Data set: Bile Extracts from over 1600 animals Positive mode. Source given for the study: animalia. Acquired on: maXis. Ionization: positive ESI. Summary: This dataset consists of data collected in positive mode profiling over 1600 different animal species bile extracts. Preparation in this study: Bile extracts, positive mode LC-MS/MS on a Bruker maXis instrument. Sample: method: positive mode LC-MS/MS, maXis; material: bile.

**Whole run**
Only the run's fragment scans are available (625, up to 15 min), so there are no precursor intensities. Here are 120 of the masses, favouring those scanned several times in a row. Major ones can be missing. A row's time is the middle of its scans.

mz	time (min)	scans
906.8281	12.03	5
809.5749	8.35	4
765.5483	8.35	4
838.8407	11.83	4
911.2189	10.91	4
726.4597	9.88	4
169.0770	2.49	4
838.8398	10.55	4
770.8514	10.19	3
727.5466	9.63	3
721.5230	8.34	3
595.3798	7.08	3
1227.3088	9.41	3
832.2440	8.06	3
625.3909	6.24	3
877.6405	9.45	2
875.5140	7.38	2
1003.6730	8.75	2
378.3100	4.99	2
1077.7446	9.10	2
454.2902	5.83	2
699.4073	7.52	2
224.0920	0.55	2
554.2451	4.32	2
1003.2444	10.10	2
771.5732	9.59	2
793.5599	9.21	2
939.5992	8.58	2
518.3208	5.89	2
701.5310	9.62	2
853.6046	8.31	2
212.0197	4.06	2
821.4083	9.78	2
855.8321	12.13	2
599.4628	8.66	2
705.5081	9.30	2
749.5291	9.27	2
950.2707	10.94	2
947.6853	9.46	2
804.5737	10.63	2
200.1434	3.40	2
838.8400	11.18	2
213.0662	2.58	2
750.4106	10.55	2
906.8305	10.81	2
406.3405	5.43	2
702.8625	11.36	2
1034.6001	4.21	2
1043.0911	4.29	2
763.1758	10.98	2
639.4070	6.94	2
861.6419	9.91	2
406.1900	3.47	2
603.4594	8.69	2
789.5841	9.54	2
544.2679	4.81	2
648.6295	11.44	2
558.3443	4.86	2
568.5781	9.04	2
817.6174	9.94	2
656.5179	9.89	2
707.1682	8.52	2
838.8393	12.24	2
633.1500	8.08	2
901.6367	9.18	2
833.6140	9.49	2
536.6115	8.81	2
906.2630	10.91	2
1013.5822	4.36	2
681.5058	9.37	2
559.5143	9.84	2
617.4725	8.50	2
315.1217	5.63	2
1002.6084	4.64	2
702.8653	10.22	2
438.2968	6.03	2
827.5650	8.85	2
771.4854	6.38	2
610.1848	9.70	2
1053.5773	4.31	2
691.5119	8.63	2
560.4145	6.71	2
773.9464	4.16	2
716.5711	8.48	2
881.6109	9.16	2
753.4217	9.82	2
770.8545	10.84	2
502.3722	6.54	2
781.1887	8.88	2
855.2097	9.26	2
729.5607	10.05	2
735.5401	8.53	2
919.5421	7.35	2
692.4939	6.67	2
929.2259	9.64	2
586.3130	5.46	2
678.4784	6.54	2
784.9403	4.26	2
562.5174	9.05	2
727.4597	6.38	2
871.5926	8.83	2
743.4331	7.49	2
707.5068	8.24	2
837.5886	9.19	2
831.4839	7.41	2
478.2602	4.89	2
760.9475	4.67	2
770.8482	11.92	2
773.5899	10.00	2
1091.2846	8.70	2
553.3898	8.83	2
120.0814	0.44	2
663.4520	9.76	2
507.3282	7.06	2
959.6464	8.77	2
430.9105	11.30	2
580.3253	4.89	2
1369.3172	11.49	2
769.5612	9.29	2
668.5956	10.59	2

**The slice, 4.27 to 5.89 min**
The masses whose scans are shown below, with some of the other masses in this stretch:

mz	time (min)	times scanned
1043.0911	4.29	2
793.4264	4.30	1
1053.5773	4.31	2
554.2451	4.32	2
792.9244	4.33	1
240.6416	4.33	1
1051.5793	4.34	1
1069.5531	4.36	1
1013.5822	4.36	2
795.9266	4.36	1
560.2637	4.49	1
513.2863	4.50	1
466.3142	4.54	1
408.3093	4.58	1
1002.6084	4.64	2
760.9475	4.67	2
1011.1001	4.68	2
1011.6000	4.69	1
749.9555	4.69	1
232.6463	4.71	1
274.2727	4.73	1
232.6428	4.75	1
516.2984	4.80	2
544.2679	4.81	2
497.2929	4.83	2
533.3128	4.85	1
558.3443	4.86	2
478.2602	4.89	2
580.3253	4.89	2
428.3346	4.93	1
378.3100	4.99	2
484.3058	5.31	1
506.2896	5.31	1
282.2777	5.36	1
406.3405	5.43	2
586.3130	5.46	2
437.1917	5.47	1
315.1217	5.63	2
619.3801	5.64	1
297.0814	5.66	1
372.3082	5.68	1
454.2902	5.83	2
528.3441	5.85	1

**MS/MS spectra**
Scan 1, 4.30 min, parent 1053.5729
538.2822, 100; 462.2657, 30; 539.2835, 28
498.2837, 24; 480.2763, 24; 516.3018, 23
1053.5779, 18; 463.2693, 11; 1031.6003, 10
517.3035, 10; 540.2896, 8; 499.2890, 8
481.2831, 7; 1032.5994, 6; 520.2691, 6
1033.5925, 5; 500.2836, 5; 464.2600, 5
The ion is C52H90N2NaO14S2+. Much of the strong signal is not assigned to this ion.

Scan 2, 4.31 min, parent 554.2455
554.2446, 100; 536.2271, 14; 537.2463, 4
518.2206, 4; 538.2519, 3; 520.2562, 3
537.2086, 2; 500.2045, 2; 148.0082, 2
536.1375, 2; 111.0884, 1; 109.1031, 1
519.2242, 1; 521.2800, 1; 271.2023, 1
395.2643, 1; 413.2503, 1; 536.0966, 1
Losses from the precursor: H2S to 520.2562, 2 H2O to 518.2206. Candidate ion formulas, none certain: C31H35F3N3OS+ 0.32. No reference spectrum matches.

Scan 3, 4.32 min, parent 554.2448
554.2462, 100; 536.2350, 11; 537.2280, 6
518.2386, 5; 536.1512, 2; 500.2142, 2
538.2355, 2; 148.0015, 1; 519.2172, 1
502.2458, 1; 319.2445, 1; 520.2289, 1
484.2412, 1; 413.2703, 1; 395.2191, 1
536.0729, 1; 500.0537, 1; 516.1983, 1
Losses from the precursor: H2O to 536.2350, 3 H2O to 500.2142. Candidate ion formulas, none certain: C27H41NO9P+ 0.09. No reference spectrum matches.

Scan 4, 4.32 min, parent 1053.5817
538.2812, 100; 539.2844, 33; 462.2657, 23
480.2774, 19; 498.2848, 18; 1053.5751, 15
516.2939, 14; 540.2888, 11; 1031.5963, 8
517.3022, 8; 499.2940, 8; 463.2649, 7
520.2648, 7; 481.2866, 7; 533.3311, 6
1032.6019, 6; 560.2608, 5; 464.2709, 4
The ion is C52H90N2NaO14S2+. Much of the strong signal is not assigned to this ion.

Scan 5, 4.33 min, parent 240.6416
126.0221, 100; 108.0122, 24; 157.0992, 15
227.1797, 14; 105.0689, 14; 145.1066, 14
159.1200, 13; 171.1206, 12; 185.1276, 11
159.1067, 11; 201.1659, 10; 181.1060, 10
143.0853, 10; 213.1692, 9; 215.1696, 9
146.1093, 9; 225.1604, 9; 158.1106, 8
No formula scored well. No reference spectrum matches.

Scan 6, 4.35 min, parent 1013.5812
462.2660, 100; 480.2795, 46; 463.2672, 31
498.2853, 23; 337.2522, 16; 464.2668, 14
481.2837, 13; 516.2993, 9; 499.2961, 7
Tentative composition C52H89N2O13S2+. This ion alone may not settle the call.

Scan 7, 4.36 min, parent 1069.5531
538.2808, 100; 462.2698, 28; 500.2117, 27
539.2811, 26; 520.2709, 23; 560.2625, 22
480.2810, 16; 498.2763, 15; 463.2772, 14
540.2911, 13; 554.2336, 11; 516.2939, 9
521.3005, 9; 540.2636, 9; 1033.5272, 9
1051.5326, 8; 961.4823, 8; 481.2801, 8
Tentative composition C52H90KN2O14S2+. This ion alone may not settle the call. Much of the strong signal is not assigned to this ion.

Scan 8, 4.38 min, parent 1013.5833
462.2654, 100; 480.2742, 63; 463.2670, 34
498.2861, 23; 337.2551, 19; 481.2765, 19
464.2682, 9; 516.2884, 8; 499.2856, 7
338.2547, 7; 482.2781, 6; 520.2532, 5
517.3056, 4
Tentative composition C52H89N2O13S2+. This ion alone may not settle the call.

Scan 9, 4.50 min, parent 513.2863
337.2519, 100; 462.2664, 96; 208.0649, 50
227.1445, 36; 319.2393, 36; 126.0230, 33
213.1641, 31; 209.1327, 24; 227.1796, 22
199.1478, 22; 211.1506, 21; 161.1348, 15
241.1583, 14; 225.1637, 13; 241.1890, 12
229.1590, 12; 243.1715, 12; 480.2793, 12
Likely formula C27H48O9S ([M+H-2H2O]+, ion C27H45O7S+). A better scan would help confirm this.
Fragment ions: m/z 161.1348 C9H21S+; m/z 199.1478 C15H19+; m/z 209.1327 C16H17+; m/z 211.1506 C13H23S+; m/z 213.1641 C16H21+; m/z 225.1637 C17H21+; m/z 227.1796 C17H23+; m/z 241.1583 C17H21O+; m/z 243.1715 C17H23O+; m/z 319.2393 C24H31+
Ranked candidates for C27H48O9S [M+H-2H2O]+: 5beta-scymnol sulfate, CC(CCC(O)C(CO)COS(=O)(=O)O)C1CCC2C3C(O)CC4CC(O)CCC4(C)C3CC(O)C12C (0.35); something else (0.65)

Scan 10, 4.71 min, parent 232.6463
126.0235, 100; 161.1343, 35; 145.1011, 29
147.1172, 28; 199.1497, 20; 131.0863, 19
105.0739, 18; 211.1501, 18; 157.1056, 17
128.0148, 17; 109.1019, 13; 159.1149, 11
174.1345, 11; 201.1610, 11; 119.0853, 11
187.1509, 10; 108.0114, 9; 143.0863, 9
No formula scored well. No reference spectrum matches.

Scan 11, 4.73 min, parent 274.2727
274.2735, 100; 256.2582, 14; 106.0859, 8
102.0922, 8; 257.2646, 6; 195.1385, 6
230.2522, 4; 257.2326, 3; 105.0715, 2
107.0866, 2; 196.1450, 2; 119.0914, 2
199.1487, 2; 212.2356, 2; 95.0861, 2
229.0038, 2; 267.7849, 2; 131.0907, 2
Tentative composition C16H36NO2+.

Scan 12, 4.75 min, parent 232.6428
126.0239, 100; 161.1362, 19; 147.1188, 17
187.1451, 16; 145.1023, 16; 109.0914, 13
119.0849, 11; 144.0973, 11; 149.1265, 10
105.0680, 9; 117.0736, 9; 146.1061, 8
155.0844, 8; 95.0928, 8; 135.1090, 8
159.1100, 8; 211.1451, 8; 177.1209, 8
No formula scored well. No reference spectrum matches.

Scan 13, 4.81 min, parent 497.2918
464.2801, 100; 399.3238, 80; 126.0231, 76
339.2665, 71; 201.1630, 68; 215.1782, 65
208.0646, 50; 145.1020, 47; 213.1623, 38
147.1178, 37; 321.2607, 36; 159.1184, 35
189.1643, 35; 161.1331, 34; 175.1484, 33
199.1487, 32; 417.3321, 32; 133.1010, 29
The ion is C27H45O6S+.
Fragment ions: m/z 133.1010 C10H13+; m/z 145.1020 C11H13+; m/z 147.1178 C11H15+; m/z 161.1331 C12H17+; m/z 175.1484 C13H19+; m/z 189.1643 C14H21+; m/z 199.1487 C15H19+; m/z 201.1630 C15H21+; m/z 213.1623 C16H21+; m/z 215.1782 C16H23+; m/z 321.2607 C21H37S+; m/z 339.2665 C24H35O+; m/z 399.3238 C27H43O2+; m/z 417.3321 C27H45O3+

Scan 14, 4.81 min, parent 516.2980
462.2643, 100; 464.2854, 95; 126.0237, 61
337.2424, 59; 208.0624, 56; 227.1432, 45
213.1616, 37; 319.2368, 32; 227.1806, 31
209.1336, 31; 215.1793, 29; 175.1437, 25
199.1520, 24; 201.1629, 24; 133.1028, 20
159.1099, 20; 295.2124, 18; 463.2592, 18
[M+H]+ of C26H45NO7S; probably Taurocholic acid, CC(CCC(=O)NCCS(=O)(=O)O)C1CCC2C3C(O)CC4CC(O)CCC4(C)C3CC(O)C12C or a near isomer.
Fragment ions: m/z 199.1520 C12H23S+; m/z 201.1629 C15H21+; m/z 213.1616 C16H21+; m/z 215.1793 C16H23+; m/z 227.1432 C16H19O+; m/z 295.2124 C14H31O6+; m/z 337.2424 C17H37O4S+; m/z 462.2643 C26H40NO4S+
Ranked candidates for C26H45NO7S [M+H]+: Taurocholic acid, CC(CCC(=O)NCCS(=O)(=O)O)C1CCC2C3C(O)CC4CC(O)CCC4(C)C3CC(O)C12C (0.31); CC(CCC(=O)NCCS(=O)(=O)O)C1CCC2C3(O)CCC4CC(O)CCC4(C)C3CC(O)C12C (0.04); CC(CCC(=O)NCCS(=O)(=O)O)C1CCC2C3C(O)CC4CC(O)CCC4(C)C3C(O)CC12C (0.03); CC(CCC(=O)NCCS(=O)(=O)O)C1CCC2C3CC(O)C4CC(O)CCC4(C)C3CC(O)C12C (0.03); something else (0.59)

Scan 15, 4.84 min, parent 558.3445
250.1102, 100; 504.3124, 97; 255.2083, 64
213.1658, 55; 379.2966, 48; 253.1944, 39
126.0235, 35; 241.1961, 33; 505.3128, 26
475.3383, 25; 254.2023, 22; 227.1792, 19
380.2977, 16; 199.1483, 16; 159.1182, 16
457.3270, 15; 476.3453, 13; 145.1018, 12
Tentatively CC(CCCC(C)C1CCC2C3C(O)CC4CC(O)CCC4(C)C3CC(O)C12C)C(=O)NCCS(=O)(=O)O or a related isomer (C29H51NO7S, [M+H]+).
Fragment ions: m/z 126.0235 C2H8NO3S+; m/z 145.1018 C11H13+; m/z 199.1483 C15H19+; m/z 227.1792 C17H23+; m/z 250.1102 C10H20NO4S+; m/z 253.1944 C19H25+; m/z 255.2083 C19H27+; m/z 379.2966 C27H39O+; m/z 457.3270 C29H45O4+; m/z 475.3383 C29H47O5+; m/z 476.3453 C25H50NO5S+; m/z 504.3124 C29H46NO4S+
Ranked candidates for C29H51NO7S [M+H]+: CC(CCCC(C)C1CCC2C3C(O)CC4CC(O)CCC4(C)C3CC(O)C12C)C(=O)NCCS(=O)(=O)O (0.27); CC(CCCC(C)C1C(O)CC2C3C(O)CC4CC(O)CCC4(C)C3CCC21C)C(=O)NCCS(=O)(=O)O (in silico) (0.06); CC(CCCC(C)C1CCC2C3C(O)CC4CC(O)CC(O)C4(C)C3CCC12C)C(=O)NCCS(=O)(=O)O (0.05); something else (0.62)

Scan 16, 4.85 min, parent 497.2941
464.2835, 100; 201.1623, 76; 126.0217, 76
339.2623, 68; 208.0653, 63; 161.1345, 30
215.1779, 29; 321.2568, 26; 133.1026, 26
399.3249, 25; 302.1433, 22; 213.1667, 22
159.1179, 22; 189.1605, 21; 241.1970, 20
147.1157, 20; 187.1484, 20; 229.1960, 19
Likely formula C27H48O8S ([M+H-2H2O]+, ion C27H45O6S+). A better scan would help confirm this.
Fragment ions: m/z 147.1157 C11H15+; m/z 159.1179 C12H15+; m/z 161.1345 C9H21S+; m/z 187.1484 C14H19+; m/z 201.1623 C15H21+; m/z 213.1667 C13H25S+; m/z 215.1779 C16H23+; m/z 399.3249 C27H43O2+

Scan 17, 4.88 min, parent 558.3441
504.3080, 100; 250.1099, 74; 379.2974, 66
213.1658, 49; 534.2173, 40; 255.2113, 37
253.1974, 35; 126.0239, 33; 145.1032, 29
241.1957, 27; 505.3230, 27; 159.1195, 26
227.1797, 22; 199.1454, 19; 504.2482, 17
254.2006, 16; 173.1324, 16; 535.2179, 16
Tentatively CC(CCCC(C)C1CCC2C3C(O)CC4CC(O)CCC4(C)C3CC(O)C12C)C(=O)NCCS(=O)(=O)O or a related isomer (C29H51NO7S, [M+H]+).
Fragment ions: m/z 145.1032 C8H17S+; m/z 159.1195 C9H19S+; m/z 173.1324 C13H17+; m/z 199.1454 C15H19+; m/z 379.2974 C27H39O+; m/z 504.3080 C29H46NO4S+; m/z 505.3230 C26H49O7S+
Ranked candidates for C29H51NO7S [M+H]+: CC(CCCC(C)C1CCC2C3C(O)CC4CC(O)CCC4(C)C3CC(O)C12C)C(=O)NCCS(=O)(=O)O (0.27); CC(CCCC(C)C1C(O)CC2C3C(O)CC4CC(O)CCC4(C)C3CCC21C)C(=O)NCCS(=O)(=O)O (in silico) (0.06); CC(CCCC(C)C1CCC2C3C(O)CC4CC(O)CC(O)C4(C)C3CCC12C)C(=O)NCCS(=O)(=O)O (0.05); something else (0.62)

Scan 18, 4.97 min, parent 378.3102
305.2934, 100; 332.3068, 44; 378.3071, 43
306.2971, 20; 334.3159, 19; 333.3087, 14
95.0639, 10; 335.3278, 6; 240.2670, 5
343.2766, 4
Losses from the precursor: CH2O2 to 332.3068. Candidate ion formulas, none certain: C22H40N3O2+ 0.47. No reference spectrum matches.

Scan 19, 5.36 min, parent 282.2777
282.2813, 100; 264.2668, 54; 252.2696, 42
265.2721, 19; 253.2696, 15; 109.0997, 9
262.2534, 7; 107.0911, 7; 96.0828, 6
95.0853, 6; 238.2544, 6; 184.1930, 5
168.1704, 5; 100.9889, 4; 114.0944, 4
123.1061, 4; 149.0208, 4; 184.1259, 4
The ion is C18H36NO+. A better scan would help confirm this.
Fragment ions: m/z 95.0853 C7H11+; m/z 109.0997 C8H13+; m/z 238.2544 C16H32N+; m/z 252.2696 C17H34N+; m/z 264.2668 C18H34N+; m/z 282.2813 C18H36NO+ (precursor)

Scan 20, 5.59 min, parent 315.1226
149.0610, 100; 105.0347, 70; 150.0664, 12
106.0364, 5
Tentatively Diethylene glycol dibenzoate, O=C(OCCOCCOC(=O)c1ccccc1)c1ccccc1 (C18H18O5, [M+H]+).
Fragment ions: m/z 105.0347 C7H5O+; m/z 149.0610 C9H9O2+
Ranked candidates for C18H18O5 [M+H]+: Diethylene glycol dibenzoate, O=C(OCCOCCOC(=O)c1ccccc1)c1ccccc1 (0.62); something else (0.38)

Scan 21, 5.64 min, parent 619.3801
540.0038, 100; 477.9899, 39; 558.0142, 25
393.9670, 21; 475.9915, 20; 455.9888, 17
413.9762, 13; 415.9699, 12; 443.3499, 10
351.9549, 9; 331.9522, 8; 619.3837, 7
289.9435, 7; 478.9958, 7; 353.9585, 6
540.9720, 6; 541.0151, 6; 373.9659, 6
Tentative composition C35H55O9+. A better scan would help confirm this. Much of the strong signal is not assigned to this ion.

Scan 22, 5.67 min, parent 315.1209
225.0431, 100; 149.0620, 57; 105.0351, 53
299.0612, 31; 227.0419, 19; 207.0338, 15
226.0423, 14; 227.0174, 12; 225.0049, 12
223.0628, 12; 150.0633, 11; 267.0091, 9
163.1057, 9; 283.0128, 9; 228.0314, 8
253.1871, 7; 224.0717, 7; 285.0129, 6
The ion is C18H19O5+. A better scan would help confirm this. Much of the strong signal is not assigned to this ion.

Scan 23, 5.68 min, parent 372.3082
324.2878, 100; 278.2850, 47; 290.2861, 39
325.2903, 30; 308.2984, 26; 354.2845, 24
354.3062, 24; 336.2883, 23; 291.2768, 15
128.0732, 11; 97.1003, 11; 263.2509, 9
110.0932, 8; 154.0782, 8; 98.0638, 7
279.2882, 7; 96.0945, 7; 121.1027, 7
Tentative composition C21H42NO4+.
Fragment ions: m/z 97.1003 C7H13+; m/z 121.1027 C9H13+; m/z 278.2850 C19H36N+; m/z 290.2861 C20H36N+; m/z 324.2878 C20H38NO2+; m/z 336.2883 C21H38NO2+

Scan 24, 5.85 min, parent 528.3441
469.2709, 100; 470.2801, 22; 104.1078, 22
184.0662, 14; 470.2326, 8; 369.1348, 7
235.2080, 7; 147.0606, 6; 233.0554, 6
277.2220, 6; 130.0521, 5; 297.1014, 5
Likely the lipid LPC O-18:2 (C26H52NO6P, [M+Na]+). This ion alone may not settle the call.
Fragment ions: m/z 104.1078 C5H14NO+; m/z 235.2080 C16H27O+; m/z 469.2709 C23H43NaO6P+

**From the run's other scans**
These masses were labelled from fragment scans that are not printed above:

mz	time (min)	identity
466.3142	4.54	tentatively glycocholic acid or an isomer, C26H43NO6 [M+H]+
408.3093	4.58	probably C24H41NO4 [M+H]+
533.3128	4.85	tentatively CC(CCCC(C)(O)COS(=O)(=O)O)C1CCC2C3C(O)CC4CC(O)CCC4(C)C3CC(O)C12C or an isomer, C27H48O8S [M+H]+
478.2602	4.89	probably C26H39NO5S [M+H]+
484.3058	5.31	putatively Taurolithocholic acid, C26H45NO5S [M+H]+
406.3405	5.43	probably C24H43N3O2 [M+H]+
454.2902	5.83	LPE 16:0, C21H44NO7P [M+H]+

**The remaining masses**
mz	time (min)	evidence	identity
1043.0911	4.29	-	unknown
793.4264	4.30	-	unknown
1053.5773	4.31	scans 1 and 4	probably C52H90N2NaO14S2+ (the spectrum may be mixed)
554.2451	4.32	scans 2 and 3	unknown
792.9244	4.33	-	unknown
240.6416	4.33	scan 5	unknown
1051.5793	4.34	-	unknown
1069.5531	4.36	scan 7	tentatively C52H90KN2O14S2+ (the spectrum may be mixed)
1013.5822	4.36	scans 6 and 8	tentatively C52H89N2O13S2+
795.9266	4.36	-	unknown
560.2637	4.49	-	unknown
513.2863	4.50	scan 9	probably C27H48O9S [M+H-2H2O]+
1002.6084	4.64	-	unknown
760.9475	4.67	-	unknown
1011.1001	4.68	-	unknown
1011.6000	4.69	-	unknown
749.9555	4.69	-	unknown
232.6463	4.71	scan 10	unknown
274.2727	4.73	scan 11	tentatively C16H36NO2+
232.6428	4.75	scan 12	unknown
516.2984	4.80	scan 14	likely Taurocholic acid or an isomer, C26H45NO7S [M+H]+
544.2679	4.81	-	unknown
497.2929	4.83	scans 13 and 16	probably C27H48O8S [M+H-2H2O]+
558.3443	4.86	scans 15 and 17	tentatively CC(CCCC(C)C1CCC2C3C(O)CC4CC(O)CCC4(C)C3CC(O)C12C)C(=O)NCCS(=O)(=O)O or an isomer, C29H51NO7S [M+H]+
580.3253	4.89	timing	probably [M+Na]+ of the molecule that gives 558.3443 (C29H51NO7S)
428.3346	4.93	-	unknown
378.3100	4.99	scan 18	unknown
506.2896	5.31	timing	probably [M+Na]+ of the molecule that gives 484.3058 (putatively Taurolithocholic acid)
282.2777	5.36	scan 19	probably C18H36NO+
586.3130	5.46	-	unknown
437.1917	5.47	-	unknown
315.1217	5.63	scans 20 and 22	tentatively Diethylene glycol dibenzoate, C18H18O5 [M+H]+, usually a lab contaminant
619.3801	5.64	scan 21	tentatively C35H55O9+ (the spectrum may be mixed)
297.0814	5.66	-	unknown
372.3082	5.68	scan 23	tentatively C21H42NO4+
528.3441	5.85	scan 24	likely LPC O-18:2, C26H52NO6P [M+Na]+

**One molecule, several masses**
- At 4.86 min, 2 masses probably come from one molecule, tentatively CC(CCCC(C)C1CCC2C3C(O)CC4CC(O)CCC4(C)C3CC(O)C12C)C(=O)NCCS(=O)(=O)O or an isomer (C29H51NO7S): 558.3443 [M+H]+ and 580.3253 [M+Na]+.
- At 5.31 min, 2 masses probably come from one molecule, putatively Taurolithocholic acid (C26H45NO5S): 484.3058 [M+H]+ and 506.2896 [M+Na]+.